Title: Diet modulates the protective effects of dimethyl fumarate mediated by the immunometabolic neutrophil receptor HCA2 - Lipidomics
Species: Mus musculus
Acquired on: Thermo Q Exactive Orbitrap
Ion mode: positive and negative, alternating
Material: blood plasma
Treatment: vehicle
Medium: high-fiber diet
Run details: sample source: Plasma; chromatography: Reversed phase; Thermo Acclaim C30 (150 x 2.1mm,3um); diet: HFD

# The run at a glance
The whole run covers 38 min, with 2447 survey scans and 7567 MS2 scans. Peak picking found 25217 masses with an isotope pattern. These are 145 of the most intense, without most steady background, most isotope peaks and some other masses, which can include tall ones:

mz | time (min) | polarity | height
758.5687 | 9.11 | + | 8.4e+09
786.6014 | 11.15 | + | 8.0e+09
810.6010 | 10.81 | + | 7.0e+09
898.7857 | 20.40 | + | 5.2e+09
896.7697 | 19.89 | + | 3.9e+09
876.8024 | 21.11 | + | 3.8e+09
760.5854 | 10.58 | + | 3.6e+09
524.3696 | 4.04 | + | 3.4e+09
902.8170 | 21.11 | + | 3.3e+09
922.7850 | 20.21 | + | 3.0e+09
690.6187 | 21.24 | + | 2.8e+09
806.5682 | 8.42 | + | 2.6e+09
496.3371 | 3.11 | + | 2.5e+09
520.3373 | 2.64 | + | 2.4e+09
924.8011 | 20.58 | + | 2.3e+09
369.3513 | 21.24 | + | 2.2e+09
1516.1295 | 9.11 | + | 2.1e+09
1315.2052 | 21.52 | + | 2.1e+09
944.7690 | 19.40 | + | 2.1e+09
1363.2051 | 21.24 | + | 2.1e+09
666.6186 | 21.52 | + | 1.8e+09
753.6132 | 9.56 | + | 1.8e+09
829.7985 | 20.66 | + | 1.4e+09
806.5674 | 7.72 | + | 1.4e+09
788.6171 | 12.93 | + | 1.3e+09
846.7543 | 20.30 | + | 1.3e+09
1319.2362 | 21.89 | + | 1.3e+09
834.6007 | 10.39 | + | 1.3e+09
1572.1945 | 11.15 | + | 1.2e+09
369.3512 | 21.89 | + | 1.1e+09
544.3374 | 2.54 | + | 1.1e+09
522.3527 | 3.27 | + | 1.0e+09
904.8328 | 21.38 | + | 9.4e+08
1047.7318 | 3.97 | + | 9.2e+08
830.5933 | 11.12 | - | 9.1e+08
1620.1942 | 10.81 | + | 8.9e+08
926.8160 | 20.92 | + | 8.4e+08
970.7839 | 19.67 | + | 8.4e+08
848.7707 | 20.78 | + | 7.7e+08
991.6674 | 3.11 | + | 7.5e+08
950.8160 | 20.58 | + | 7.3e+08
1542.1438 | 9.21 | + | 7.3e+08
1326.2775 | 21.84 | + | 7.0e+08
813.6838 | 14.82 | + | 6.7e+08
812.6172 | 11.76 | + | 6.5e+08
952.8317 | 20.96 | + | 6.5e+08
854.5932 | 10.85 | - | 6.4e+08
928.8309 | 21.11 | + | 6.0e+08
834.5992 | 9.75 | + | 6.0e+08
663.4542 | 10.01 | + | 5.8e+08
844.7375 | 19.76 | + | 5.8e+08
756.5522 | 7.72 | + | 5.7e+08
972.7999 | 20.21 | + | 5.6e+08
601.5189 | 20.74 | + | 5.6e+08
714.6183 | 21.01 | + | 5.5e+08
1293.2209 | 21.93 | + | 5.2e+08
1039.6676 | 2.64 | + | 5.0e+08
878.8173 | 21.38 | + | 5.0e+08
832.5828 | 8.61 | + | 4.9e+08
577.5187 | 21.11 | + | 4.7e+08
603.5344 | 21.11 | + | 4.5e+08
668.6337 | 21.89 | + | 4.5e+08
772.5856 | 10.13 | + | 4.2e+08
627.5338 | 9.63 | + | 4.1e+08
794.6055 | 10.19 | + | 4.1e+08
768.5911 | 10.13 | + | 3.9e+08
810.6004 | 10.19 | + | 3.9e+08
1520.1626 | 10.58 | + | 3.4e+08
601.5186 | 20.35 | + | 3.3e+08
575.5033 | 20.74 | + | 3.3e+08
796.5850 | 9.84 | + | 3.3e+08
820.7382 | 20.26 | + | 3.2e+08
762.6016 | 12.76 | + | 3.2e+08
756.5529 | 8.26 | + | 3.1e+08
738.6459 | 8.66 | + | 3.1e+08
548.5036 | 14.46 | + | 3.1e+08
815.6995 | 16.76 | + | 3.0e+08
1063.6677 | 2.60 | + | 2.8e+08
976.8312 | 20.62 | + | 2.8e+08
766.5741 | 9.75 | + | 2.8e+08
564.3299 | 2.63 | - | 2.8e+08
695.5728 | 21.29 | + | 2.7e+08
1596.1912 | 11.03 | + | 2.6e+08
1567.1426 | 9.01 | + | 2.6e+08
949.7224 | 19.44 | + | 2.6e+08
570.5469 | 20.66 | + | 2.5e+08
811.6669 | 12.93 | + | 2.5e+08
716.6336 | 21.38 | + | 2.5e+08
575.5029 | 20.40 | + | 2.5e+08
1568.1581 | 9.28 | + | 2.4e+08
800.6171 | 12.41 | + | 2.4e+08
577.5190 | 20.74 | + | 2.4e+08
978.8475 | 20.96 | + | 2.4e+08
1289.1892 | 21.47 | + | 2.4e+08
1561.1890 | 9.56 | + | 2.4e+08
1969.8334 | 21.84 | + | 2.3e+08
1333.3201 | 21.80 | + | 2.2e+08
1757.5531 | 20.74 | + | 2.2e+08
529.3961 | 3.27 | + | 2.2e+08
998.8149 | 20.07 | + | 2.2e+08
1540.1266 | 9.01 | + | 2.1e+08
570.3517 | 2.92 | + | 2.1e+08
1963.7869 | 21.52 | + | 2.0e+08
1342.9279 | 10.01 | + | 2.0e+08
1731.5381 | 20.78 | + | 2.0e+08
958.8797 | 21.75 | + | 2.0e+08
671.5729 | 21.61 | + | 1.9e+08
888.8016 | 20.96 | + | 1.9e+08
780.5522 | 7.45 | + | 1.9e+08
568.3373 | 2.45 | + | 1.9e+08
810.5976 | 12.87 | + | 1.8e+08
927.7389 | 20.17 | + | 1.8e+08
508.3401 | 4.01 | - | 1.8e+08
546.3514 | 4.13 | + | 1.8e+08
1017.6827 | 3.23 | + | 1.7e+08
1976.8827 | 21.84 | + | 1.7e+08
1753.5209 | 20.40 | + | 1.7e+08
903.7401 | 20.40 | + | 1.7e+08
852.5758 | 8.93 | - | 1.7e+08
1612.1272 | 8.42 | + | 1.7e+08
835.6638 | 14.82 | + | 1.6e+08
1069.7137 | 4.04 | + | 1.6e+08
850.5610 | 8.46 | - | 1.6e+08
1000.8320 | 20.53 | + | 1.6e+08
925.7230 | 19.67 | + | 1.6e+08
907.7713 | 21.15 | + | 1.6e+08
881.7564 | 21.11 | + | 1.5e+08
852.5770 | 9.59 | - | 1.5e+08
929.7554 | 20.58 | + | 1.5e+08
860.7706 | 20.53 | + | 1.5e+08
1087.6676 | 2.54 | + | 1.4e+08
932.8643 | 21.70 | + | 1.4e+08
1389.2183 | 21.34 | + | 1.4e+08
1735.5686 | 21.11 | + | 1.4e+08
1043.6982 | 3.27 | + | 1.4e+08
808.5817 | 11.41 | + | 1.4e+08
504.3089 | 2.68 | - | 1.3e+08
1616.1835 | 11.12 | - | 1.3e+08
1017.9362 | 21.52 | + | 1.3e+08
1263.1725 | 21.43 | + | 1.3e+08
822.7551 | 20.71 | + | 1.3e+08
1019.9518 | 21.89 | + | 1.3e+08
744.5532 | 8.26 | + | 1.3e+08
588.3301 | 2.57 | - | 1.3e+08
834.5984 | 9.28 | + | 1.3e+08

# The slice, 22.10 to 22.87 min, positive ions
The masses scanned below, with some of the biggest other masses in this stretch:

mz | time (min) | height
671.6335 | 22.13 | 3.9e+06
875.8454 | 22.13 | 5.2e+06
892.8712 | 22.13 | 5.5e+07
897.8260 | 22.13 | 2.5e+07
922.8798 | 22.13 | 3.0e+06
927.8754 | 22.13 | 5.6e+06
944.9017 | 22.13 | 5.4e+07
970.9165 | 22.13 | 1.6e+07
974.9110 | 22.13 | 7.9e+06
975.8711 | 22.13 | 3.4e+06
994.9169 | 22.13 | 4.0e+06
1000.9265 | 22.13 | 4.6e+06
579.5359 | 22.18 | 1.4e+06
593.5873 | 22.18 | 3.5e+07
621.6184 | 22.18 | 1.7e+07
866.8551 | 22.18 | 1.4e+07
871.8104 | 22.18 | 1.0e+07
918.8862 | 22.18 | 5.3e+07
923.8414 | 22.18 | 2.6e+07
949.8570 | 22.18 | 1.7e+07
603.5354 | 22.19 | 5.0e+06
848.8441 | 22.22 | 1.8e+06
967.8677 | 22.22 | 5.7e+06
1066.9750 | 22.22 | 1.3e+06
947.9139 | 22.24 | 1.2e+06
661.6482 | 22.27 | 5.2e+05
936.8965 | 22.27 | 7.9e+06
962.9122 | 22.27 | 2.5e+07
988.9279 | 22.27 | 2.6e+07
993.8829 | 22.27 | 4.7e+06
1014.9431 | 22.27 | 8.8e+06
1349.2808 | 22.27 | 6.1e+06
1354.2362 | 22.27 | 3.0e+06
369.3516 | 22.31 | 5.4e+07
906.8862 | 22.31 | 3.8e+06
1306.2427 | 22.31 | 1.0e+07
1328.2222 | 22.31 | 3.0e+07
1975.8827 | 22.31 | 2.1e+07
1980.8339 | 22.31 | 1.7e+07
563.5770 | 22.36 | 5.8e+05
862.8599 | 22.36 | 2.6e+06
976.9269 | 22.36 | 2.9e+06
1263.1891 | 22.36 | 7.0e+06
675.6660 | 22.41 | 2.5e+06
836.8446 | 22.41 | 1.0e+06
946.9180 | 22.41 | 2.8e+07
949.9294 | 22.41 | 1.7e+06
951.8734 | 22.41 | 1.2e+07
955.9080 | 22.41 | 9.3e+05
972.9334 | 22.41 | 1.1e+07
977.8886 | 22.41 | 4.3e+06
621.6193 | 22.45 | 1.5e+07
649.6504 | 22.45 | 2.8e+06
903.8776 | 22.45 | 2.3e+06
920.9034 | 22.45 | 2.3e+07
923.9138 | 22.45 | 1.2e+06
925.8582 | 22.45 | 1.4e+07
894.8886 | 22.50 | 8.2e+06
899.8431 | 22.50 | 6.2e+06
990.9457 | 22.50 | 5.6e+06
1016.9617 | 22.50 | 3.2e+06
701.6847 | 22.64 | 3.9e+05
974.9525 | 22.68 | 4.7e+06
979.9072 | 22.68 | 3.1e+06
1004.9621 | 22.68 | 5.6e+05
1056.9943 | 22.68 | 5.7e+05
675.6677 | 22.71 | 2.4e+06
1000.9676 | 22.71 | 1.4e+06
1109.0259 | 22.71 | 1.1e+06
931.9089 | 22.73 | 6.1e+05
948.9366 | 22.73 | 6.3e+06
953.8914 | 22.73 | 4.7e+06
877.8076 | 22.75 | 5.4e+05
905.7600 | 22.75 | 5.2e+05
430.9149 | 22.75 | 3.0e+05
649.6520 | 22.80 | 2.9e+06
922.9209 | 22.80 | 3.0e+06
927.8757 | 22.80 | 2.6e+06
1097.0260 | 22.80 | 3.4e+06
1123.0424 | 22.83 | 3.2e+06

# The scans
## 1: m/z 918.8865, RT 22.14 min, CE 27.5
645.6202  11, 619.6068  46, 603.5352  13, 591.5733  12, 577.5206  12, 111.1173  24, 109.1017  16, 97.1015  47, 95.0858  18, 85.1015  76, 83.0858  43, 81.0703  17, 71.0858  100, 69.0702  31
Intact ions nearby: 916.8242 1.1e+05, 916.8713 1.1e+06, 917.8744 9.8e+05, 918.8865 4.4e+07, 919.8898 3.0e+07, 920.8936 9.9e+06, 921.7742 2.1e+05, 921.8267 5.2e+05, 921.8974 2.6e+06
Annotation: Best ion formula, uncertain: C59H116NO5+.
Peak formulas, by exact mass: m/z 645.6202 C43H81O3+; m/z 619.6068 C41H79O3+; m/z 591.5733 C39H75O3+; m/z 577.5206 C37H69O4+; m/z 111.1173 C8H15+; m/z 109.1017 C8H13+; m/z 97.1015 C7H13+; m/z 95.0858 C7H11+; m/z 85.1015 C6H13+; m/z 83.0858 C6H11+; m/z 81.0703 C6H9+; m/z 71.0858 C5H11+; m/z 69.0702 C5H9+

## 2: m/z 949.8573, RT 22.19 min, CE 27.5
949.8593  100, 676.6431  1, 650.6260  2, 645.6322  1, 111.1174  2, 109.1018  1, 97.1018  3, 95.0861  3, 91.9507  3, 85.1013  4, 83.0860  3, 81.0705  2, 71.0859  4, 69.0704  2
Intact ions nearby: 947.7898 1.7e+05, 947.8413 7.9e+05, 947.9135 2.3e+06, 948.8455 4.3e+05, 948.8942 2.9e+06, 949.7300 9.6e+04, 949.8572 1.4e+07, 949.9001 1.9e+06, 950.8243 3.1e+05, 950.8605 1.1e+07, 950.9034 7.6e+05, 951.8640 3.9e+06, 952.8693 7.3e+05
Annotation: Best ion formula, uncertain: C61H114NaO5+.
Peak formulas, by exact mass: m/z 949.8593 precursor; m/z 111.1174 C8H15+; m/z 109.1018 C8H13+; m/z 97.1018 C7H13+; m/z 95.0861 C7H11+; m/z 85.1013 C6H13+; m/z 83.0860 C6H11+; m/z 81.0705 C6H9+; m/z 71.0859 C5H11+; m/z 69.0704 C5H9+

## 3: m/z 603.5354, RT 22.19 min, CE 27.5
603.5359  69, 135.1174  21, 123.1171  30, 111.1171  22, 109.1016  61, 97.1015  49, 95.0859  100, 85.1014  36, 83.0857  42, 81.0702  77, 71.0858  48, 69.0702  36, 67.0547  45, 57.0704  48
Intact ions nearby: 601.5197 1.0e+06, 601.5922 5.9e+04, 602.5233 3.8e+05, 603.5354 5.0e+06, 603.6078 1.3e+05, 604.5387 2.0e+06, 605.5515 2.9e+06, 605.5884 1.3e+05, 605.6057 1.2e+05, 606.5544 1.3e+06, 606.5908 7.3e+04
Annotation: Ion C39H71O4+, likely [M+H-H2O]+ of C39H72O5; structure open. Likely class: Glycerolipids.
Peak formulas, by exact mass: m/z 603.5359 precursor; m/z 135.1174 C10H15+; m/z 123.1171 C9H15+; m/z 111.1171 C8H15+; m/z 109.1016 C8H13+; m/z 97.1015 C7H13+; m/z 95.0859 C7H11+; m/z 85.1014 C6H13+; m/z 83.0857 C6H11+; m/z 81.0702 C6H9+; m/z 71.0858 C5H11+; m/z 69.0702 C5H9+; m/z 67.0547 C5H7+; m/z 57.0704 C4H9+

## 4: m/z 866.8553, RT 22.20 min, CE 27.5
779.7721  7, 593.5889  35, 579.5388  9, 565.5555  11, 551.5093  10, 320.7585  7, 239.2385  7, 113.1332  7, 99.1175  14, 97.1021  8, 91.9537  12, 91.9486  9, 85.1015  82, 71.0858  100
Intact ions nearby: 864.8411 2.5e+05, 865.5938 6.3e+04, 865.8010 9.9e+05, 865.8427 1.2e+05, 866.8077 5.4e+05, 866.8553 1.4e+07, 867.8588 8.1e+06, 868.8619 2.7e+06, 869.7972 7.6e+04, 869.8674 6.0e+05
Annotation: Ion C55H112NO5+, likely [M+NH4]+ of C55H108O5; structure open.
Peak formulas, by exact mass: m/z 593.5889 C39H77O3+; m/z 565.5555 C37H73O3+; m/z 239.2385 C16H31O+; m/z 113.1332 C8H17+; m/z 99.1175 C7H15+; m/z 97.1021 C7H13+; m/z 85.1015 C6H13+; m/z 71.0858 C5H11+

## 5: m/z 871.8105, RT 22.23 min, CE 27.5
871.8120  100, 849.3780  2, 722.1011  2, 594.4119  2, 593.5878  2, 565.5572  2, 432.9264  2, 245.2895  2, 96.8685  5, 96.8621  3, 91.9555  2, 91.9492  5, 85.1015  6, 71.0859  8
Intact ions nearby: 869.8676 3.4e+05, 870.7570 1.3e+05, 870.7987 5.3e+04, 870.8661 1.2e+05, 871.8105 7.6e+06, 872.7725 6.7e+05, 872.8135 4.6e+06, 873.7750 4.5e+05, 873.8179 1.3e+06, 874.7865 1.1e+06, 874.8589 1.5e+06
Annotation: Elutes with scan 4, and the two masses fit one molecule, C55H108O5, as [M+NH4]+ there and [M+Na]+ here. That would make the ion C55H108NaO5+.

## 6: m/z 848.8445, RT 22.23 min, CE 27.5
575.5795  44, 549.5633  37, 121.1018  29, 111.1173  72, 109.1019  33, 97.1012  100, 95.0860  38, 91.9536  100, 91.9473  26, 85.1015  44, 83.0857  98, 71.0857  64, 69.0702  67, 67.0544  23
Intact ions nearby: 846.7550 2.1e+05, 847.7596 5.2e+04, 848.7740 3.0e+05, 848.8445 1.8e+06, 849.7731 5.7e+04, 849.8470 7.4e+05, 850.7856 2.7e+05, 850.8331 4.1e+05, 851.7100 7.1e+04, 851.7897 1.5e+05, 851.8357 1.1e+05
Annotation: Best ion formula, uncertain: C55H110NO4+. Another ion of the same compound would help confirm this.
Peak formulas, by exact mass: m/z 575.5795 C39H75O2+; m/z 549.5633 C37H73O2+; m/z 121.1018 C9H13+; m/z 111.1173 C8H15+; m/z 109.1019 C8H13+; m/z 97.1012 C7H13+; m/z 95.0860 C7H11+; m/z 85.1015 C6H13+; m/z 83.0857 C6H11+; m/z 71.0857 C5H11+; m/z 69.0702 C5H9+; m/z 67.0544 C5H7+

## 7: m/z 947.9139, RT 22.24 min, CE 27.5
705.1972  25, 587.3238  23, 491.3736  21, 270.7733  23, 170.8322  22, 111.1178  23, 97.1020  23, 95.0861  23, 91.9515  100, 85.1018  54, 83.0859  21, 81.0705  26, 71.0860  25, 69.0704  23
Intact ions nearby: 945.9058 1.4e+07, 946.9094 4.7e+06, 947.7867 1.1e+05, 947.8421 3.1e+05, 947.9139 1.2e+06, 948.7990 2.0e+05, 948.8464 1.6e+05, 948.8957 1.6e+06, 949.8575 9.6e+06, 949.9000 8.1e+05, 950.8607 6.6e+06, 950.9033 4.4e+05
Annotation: Fragments with one fitting formula: 111.1178 C8H15+, 97.1020 C7H13+, 95.0861 C7H11+, 85.1018 C6H13+, 83.0859 C6H11+, 81.0705 C6H9+, 71.0860 C5H11+, 69.0704 C5H9+. No formula scored well. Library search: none.

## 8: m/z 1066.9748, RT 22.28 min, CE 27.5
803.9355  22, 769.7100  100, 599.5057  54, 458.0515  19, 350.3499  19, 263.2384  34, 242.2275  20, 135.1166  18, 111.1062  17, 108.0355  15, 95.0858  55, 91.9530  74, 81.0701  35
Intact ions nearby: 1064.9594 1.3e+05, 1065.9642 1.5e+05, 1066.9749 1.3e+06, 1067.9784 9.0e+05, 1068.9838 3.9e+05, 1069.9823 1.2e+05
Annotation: Best ion formula, uncertain: C69H128NO6+.
Peak formulas, by exact mass: m/z 769.7100 C51H93O4+; m/z 599.5057 C39H67O4+; m/z 263.2384 C18H31O+; m/z 135.1166 C10H15+; m/z 95.0858 C7H11+; m/z 81.0701 C6H9+

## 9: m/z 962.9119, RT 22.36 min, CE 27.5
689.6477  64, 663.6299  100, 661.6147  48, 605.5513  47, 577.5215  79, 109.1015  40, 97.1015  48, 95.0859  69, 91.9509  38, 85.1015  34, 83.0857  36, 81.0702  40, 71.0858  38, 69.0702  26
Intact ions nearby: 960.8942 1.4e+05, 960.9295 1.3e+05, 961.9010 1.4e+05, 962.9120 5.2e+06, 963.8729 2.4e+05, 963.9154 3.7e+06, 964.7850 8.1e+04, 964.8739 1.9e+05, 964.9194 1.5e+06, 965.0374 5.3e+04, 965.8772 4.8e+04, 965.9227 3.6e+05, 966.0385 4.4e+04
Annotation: [M+NH4]+ of TG 58:1, C61H116O6 (rule-based lipid annotation). Sum composition; the individual chains are not resolved.
Peak formulas, by exact mass: m/z 689.6477 C45H85O4+; m/z 663.6299 C43H83O4+; m/z 661.6147 C43H81O4+; m/z 605.5513 C39H73O4+; m/z 577.5215 C37H69O4+; m/z 109.1015 C8H13+; m/z 97.1015 C7H13+; m/z 95.0859 C7H11+; m/z 85.1015 C6H13+; m/z 83.0857 C6H11+; m/z 81.0702 C6H9+; m/z 71.0858 C5H11+; m/z 69.0702 C5H9+

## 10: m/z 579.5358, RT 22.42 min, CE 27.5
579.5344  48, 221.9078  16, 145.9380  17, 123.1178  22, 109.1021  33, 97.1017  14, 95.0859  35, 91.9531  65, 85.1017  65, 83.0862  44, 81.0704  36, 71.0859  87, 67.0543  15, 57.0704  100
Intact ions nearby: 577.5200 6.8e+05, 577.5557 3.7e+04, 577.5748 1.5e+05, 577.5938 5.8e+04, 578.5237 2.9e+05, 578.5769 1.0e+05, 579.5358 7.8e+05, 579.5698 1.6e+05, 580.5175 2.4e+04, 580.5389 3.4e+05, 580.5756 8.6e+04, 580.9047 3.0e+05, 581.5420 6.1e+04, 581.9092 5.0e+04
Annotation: Ion C37H71O4+, likely [M+H-H2O]+ of C37H72O5; structure open. Likely class: Glycerolipids.
Peak formulas, by exact mass: m/z 579.5344 precursor; m/z 123.1178 C9H15+; m/z 109.1021 C8H13+; m/z 97.1017 C7H13+; m/z 95.0859 C7H11+; m/z 85.1017 C6H13+; m/z 83.0862 C6H11+; m/z 81.0704 C6H9+; m/z 71.0859 C5H11+; m/z 67.0543 C5H7+; m/z 57.0704 C4H9+

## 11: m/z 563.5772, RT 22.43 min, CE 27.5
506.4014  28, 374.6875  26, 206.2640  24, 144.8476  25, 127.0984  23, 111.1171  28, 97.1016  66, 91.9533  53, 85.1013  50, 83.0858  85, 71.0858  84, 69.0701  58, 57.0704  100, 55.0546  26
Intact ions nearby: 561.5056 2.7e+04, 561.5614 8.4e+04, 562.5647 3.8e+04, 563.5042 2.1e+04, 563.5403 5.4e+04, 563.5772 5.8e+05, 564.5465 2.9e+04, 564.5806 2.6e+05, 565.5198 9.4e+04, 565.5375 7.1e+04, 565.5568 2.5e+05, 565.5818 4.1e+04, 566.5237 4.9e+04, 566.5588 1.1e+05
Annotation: Fragments with one fitting formula: 111.1171 C8H15+, 97.1016 C7H13+, 85.1013 C6H13+, 83.0858 C6H11+, 71.0858 C5H11+, 69.0701 C5H9+, 57.0704 C4H9+, 55.0546 C4H7+. No formula scored well. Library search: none.

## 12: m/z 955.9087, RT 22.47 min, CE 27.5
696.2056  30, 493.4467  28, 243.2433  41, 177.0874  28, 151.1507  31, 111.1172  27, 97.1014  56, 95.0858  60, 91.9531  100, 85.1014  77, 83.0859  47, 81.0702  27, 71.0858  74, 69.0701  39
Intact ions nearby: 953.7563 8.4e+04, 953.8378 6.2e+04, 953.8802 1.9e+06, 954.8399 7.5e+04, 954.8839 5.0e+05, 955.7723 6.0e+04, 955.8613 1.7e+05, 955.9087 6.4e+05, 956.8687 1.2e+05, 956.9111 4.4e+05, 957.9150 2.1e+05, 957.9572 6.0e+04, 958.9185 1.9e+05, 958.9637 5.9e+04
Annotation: Fragments with one fitting formula: 111.1172 C8H15+, 97.1014 C7H13+, 95.0858 C7H11+, 85.1014 C6H13+, 83.0859 C6H11+, 81.0702 C6H9+, 71.0858 C5H11+, 69.0701 C5H9+. No formula scored well. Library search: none.

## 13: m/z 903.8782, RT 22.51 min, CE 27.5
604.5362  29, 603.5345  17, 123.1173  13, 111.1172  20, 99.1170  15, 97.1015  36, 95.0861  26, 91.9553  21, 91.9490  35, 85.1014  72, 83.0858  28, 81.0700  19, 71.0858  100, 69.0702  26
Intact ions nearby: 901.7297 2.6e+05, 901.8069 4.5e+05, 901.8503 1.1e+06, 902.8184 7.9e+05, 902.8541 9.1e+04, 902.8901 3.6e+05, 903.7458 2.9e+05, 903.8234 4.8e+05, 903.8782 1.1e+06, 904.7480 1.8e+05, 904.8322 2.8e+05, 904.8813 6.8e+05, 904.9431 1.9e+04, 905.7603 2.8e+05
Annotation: Fragments with one fitting formula: 123.1173 C9H15+, 111.1172 C8H15+, 99.1170 C7H15+, 97.1015 C7H13+, 95.0861 C7H11+, 85.1014 C6H13+, 83.0858 C6H11+, 81.0700 C6H9+, 71.0858 C5H11+, 69.0702 C5H9+. No formula scored well. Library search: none.

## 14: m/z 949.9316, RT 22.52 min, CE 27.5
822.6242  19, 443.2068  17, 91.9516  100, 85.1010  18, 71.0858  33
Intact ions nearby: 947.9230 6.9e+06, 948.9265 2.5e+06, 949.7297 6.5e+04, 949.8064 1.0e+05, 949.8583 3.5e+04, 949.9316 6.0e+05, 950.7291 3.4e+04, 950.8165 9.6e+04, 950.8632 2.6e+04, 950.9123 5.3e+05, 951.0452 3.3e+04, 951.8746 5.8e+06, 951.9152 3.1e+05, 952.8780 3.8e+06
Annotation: Fragments with one fitting formula: 85.1010 C6H13+, 71.0858 C5H11+. No formula scored well. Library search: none.

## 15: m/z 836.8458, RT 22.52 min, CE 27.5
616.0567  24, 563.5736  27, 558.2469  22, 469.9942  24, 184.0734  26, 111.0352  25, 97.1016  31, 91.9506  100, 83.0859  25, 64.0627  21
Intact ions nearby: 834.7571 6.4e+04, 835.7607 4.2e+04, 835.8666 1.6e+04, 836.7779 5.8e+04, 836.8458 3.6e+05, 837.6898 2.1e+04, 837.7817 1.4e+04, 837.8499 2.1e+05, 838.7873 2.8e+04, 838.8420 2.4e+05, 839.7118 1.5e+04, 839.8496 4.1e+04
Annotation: Fragments with one fitting formula: 97.1016 C7H13+, 83.0859 C6H11+. No formula scored well. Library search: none.

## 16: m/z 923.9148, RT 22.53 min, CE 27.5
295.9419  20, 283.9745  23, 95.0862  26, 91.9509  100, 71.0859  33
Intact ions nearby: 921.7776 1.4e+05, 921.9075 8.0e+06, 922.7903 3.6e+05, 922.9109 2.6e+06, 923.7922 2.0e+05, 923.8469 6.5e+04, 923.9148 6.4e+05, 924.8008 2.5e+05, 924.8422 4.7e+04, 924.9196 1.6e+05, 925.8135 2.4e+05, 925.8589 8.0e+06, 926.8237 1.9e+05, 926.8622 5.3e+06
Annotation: Fragments with one fitting formula: 95.0862 C7H11+, 71.0859 C5H11+. No formula scored well. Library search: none.

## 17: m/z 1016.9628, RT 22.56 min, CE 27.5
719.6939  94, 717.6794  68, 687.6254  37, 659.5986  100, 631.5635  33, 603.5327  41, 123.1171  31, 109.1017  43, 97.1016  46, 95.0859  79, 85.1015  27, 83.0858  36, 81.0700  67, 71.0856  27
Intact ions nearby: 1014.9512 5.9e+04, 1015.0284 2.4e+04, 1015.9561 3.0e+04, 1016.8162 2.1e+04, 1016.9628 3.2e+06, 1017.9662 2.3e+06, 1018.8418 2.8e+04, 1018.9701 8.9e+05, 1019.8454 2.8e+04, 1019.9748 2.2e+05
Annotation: Level 3: TG 62:2 | C65H122O6 | [M+NH4]+.
Peak formulas, by exact mass: m/z 719.6939 C47H91O4+; m/z 717.6794 C47H89O4+; m/z 659.5986 C43H79O4+; m/z 631.5635 C41H75O4+; m/z 603.5327 C39H71O4+; m/z 123.1171 C9H15+; m/z 109.1017 C8H13+; m/z 97.1016 C7H13+; m/z 95.0859 C7H11+; m/z 85.1015 C6H13+; m/z 83.0858 C6H11+; m/z 81.0700 C6H9+; m/z 71.0856 C5H11+

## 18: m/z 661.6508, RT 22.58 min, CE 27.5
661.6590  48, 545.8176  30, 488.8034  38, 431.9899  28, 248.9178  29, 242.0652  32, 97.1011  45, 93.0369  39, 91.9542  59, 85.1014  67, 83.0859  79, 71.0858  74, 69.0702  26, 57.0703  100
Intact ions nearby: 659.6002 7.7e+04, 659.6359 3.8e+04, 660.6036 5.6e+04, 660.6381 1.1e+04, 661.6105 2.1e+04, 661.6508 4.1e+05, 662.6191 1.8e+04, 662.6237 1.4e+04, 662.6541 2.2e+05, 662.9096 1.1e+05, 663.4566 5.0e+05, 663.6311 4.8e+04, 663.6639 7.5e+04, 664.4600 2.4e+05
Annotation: Fragments with one fitting formula: 97.1011 C7H13+, 85.1014 C6H13+, 83.0859 C6H11+, 71.0858 C5H11+, 69.0702 C5H9+, 57.0703 C4H9+. Tentative formulas, best first: C44H85O3+ 0.39. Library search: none.

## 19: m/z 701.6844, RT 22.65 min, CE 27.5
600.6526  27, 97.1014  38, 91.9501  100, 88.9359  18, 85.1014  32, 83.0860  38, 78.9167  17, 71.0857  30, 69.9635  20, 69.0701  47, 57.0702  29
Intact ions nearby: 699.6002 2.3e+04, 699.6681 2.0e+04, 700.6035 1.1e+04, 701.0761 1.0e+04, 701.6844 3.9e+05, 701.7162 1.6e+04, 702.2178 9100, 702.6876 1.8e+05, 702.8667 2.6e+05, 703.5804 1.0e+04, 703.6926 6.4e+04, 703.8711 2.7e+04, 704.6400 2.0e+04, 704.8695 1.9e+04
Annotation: Fragments with one fitting formula: 97.1014 C7H13+, 85.1014 C6H13+, 83.0860 C6H11+, 71.0857 C5H11+, 69.0701 C5H9+, 57.0702 C4H9+. No formula scored well. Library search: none.

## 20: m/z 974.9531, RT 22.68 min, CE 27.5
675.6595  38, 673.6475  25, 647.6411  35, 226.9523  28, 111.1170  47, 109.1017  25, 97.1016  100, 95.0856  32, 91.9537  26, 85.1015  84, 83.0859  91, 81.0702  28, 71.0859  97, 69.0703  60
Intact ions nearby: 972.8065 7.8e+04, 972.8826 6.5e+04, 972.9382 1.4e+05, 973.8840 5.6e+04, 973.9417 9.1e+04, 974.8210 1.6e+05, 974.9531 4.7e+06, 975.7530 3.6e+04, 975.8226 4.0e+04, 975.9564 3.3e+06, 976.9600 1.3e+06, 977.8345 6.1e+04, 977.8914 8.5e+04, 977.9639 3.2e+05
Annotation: Best ion formula, uncertain: C63H124NO5+.
Peak formulas, by exact mass: m/z 673.6475 C45H85O3+; m/z 111.1170 C8H15+; m/z 109.1017 C8H13+; m/z 97.1016 C7H13+; m/z 95.0856 C7H11+; m/z 85.1015 C6H13+; m/z 83.0859 C6H11+; m/z 81.0702 C6H9+; m/z 71.0859 C5H11+; m/z 69.0703 C5H9+

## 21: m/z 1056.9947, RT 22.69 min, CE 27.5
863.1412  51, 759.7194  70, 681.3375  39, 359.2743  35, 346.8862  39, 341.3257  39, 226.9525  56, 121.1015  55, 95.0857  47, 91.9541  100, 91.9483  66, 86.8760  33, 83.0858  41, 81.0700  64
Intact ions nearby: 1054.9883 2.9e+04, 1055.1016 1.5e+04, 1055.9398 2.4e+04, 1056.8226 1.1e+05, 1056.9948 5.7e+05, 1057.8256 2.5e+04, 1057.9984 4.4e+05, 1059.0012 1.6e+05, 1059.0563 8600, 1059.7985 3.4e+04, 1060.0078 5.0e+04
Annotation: Best ion formula, uncertain: C68H130NO6+. A better scan would help confirm this. Some main peaks are unassigned, so the spectrum may be mixed.

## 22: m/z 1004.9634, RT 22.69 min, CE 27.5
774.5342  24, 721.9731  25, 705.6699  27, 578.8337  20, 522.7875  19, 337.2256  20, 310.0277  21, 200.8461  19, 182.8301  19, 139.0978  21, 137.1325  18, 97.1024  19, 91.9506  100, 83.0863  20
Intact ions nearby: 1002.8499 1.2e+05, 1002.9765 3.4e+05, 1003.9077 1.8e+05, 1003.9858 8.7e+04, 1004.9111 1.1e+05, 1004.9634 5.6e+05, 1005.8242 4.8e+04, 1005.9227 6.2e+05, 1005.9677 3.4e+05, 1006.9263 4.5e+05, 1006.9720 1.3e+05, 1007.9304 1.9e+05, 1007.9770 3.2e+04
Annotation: Fragments with one fitting formula: 139.0978 C6H11N4+, 137.1325 C10H17+, 97.1024 C7H13+, 83.0863 C6H11+. No formula scored well. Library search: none.

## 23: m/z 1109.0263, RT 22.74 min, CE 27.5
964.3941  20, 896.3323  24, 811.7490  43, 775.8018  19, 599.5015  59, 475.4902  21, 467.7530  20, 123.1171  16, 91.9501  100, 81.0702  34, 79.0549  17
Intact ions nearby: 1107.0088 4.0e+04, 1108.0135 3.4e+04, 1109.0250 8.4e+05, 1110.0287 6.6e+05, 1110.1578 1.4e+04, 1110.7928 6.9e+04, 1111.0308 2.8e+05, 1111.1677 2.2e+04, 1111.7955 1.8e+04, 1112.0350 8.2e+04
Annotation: Fragments with one fitting formula: 123.1171 C9H15+, 81.0702 C6H9+, 79.0549 C6H7+. No formula scored well. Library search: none.

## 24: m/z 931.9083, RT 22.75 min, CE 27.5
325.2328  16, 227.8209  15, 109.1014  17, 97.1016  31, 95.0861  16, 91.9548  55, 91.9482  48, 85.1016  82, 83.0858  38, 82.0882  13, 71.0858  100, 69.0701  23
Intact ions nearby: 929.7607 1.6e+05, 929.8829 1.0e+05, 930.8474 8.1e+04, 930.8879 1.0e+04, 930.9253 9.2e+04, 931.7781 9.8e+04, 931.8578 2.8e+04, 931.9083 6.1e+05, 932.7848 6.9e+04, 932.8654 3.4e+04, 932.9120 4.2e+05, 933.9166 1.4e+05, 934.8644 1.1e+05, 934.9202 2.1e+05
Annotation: Fragments with one fitting formula: 109.1014 C8H13+, 97.1016 C7H13+, 95.0861 C7H11+, 85.1016 C6H13+, 83.0858 C6H11+, 71.0858 C5H11+, 69.0701 C5H9+. No formula scored well. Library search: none.

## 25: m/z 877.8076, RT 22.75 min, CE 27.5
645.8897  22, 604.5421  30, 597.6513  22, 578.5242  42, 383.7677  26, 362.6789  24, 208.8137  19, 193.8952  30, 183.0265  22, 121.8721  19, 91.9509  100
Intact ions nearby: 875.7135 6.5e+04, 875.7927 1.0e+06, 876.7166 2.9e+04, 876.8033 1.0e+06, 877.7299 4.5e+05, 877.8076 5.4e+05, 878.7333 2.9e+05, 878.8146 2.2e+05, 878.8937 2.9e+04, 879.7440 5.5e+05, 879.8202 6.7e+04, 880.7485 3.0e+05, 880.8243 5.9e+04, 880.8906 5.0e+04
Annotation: Best ion formula, uncertain: C55H106NO6+. What was isolated is the M+1 isotope of that ion.

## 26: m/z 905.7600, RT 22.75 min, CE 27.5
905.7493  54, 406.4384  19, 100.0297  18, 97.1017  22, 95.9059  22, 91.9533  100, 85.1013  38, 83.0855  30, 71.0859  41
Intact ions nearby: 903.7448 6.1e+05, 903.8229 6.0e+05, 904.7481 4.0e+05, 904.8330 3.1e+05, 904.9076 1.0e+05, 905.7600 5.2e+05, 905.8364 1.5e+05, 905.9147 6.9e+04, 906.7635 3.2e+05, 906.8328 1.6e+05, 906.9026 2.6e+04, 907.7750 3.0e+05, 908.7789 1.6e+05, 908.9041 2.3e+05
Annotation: Fragments with one fitting formula: 97.1017 C7H13+, 85.1013 C6H13+, 83.0855 C6H11+, 71.0859 C5H11+. No formula scored well. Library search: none.

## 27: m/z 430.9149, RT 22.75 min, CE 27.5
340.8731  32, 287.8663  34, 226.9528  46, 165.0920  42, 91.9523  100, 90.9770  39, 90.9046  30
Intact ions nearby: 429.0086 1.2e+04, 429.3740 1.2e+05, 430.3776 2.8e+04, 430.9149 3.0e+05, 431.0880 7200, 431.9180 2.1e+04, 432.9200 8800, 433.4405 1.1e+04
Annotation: Reads as salt cluster ion.

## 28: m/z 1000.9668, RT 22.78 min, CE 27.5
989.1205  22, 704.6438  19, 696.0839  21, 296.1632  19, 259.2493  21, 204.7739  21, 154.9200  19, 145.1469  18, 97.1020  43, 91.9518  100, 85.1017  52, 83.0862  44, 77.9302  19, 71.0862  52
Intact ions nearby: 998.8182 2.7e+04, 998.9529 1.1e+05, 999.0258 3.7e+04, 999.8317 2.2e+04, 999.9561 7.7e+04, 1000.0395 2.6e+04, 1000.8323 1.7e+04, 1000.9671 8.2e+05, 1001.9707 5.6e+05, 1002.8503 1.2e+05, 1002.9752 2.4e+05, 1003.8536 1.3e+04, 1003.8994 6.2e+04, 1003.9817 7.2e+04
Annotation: Fragments with one fitting formula: 97.1020 C7H13+, 85.1017 C6H13+, 83.0862 C6H11+, 71.0862 C5H11+. No formula scored well. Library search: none.

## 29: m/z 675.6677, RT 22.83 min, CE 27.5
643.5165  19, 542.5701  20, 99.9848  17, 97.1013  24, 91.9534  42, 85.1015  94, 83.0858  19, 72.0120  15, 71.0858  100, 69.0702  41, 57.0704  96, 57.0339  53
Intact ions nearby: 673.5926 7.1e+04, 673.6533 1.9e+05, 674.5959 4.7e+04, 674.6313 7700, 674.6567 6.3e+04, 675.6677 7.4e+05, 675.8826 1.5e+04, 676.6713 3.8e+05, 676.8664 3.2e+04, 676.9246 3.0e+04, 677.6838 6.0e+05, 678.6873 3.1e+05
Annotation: Fragments with one fitting formula: 97.1013 C7H13+, 85.1015 C6H13+, 83.0858 C6H11+, 71.0858 C5H11+, 69.0702 C5H9+, 57.0704 C4H9+, 57.0339 C3H5O+. Tentative formulas, best first: C45H87O3+ 0.28. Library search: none.

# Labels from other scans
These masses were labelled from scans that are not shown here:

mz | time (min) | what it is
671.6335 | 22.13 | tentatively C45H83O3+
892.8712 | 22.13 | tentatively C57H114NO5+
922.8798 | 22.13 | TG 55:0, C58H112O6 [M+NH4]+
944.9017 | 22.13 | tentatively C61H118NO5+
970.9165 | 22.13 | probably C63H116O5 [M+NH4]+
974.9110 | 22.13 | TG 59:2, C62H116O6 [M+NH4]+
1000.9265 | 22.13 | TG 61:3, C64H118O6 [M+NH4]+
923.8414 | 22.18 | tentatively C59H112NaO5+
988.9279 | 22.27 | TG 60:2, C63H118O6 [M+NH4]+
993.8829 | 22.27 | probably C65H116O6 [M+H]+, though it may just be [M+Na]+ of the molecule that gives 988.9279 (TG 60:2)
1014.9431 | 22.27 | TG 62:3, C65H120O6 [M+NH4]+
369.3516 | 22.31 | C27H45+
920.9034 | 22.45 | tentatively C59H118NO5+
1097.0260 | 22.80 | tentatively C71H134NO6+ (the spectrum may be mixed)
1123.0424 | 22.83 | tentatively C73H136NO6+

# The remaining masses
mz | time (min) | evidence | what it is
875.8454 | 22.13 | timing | probably [M+H]+ of the molecule that gives 892.8712 (tentatively C57H110O5)
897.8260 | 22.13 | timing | probably [M+Na]+ of the molecule that gives 892.8712 (tentatively C57H110O5)
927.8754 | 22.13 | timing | probably [M+H]+ of the molecule that gives 944.9017 (tentatively C61H114O5)
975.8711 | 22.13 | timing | probably [M+Na]+ of the molecule that gives 970.9165 (C63H116O5)
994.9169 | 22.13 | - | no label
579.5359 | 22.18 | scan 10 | probably C37H72O5 [M+H-H2O]+
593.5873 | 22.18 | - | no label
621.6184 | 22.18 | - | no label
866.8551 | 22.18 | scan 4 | probably C55H108O5 [M+NH4]+
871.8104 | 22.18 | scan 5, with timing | probably [M+Na]+ of the molecule that gives 866.8551 (C55H108O5)
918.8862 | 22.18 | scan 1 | tentatively C59H116NO5+
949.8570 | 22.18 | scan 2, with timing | probably [M+Na]+ of the molecule that gives 944.9017 (tentatively C61H114O5)
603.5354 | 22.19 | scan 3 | probably C39H72O5 [M+H-H2O]+
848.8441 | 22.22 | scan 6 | tentatively C55H110NO4+
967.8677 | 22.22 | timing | probably [M+Na]+ of the molecule that gives 962.9122 (TG 58:1)
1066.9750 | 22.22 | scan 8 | tentatively C69H128NO6+
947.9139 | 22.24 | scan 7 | no label
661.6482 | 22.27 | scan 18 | no label
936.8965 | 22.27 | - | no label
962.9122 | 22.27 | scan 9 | TG 58:1, C61H116O6 [M+NH4]+
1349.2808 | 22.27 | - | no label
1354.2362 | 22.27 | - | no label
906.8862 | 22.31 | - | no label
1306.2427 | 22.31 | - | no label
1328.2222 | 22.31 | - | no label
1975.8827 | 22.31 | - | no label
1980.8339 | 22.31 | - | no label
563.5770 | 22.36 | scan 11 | no label
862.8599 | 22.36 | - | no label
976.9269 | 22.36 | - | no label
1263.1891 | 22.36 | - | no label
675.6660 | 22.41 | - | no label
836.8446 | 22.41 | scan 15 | no label
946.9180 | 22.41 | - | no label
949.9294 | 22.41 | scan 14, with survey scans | probably an isotope peak of 946.9180
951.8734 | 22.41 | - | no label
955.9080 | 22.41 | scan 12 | no label
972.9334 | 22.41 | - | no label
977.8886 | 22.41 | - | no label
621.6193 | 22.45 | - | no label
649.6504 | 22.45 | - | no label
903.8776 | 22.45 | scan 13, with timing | probably [M+H]+ of the molecule that gives 920.9034 (tentatively C59H114O5)
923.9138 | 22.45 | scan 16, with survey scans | probably an isotope peak of 920.9034
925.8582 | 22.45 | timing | probably [M+Na]+ of the molecule that gives 920.9034 (tentatively C59H114O5)
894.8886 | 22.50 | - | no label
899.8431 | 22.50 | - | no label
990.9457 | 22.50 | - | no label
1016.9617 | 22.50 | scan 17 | TG 62:2, C65H122O6 [M+NH4]+
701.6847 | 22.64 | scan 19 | no label
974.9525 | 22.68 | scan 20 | tentatively C63H124NO5+
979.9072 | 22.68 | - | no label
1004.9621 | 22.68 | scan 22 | no label
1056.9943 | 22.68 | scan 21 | tentatively C68H130NO6+ (the spectrum may be mixed)
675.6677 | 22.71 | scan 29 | no label
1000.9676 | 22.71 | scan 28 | no label
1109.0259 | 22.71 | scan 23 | no label
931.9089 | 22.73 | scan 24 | no label
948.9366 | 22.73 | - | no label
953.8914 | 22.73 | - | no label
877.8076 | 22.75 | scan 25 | perhaps an isotope peak of C55H106NO6+
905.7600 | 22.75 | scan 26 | no label
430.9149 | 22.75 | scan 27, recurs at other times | probably a salt cluster ion (perhaps background, or a peak's tail)
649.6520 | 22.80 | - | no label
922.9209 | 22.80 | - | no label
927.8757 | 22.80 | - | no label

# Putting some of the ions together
- At 22.13 min, 2 masses probably come from one molecule, C63H116O5: 970.9165 [M+NH4]+ and 975.8711 [M+Na]+.
- At 22.13 min, 3 masses probably come from one molecule, C57H110O5: 892.8712 [M+NH4]+, 875.8454 [M+H]+ and 897.8260 [M+Na]+.
- At 22.13 min, 3 masses probably come from one molecule, C61H114O5: 944.9017 [M+NH4]+, 927.8754 [M+H]+ and 949.8570 [M+Na]+.
- At 22.18 min, 2 masses probably come from one molecule, C55H108O5: 866.8551 [M+NH4]+ and 871.8104 [M+Na]+.
- At 22.27 min, 2 masses probably come from one molecule, TG 58:1 (C61H116O6): 962.9122 [M+NH4]+ and 967.8677 [M+Na]+.
- At 22.45 min, 3 masses probably come from one molecule, C59H114O5: 920.9034 [M+NH4]+, 903.8776 [M+H]+ and 925.8582 [M+Na]+.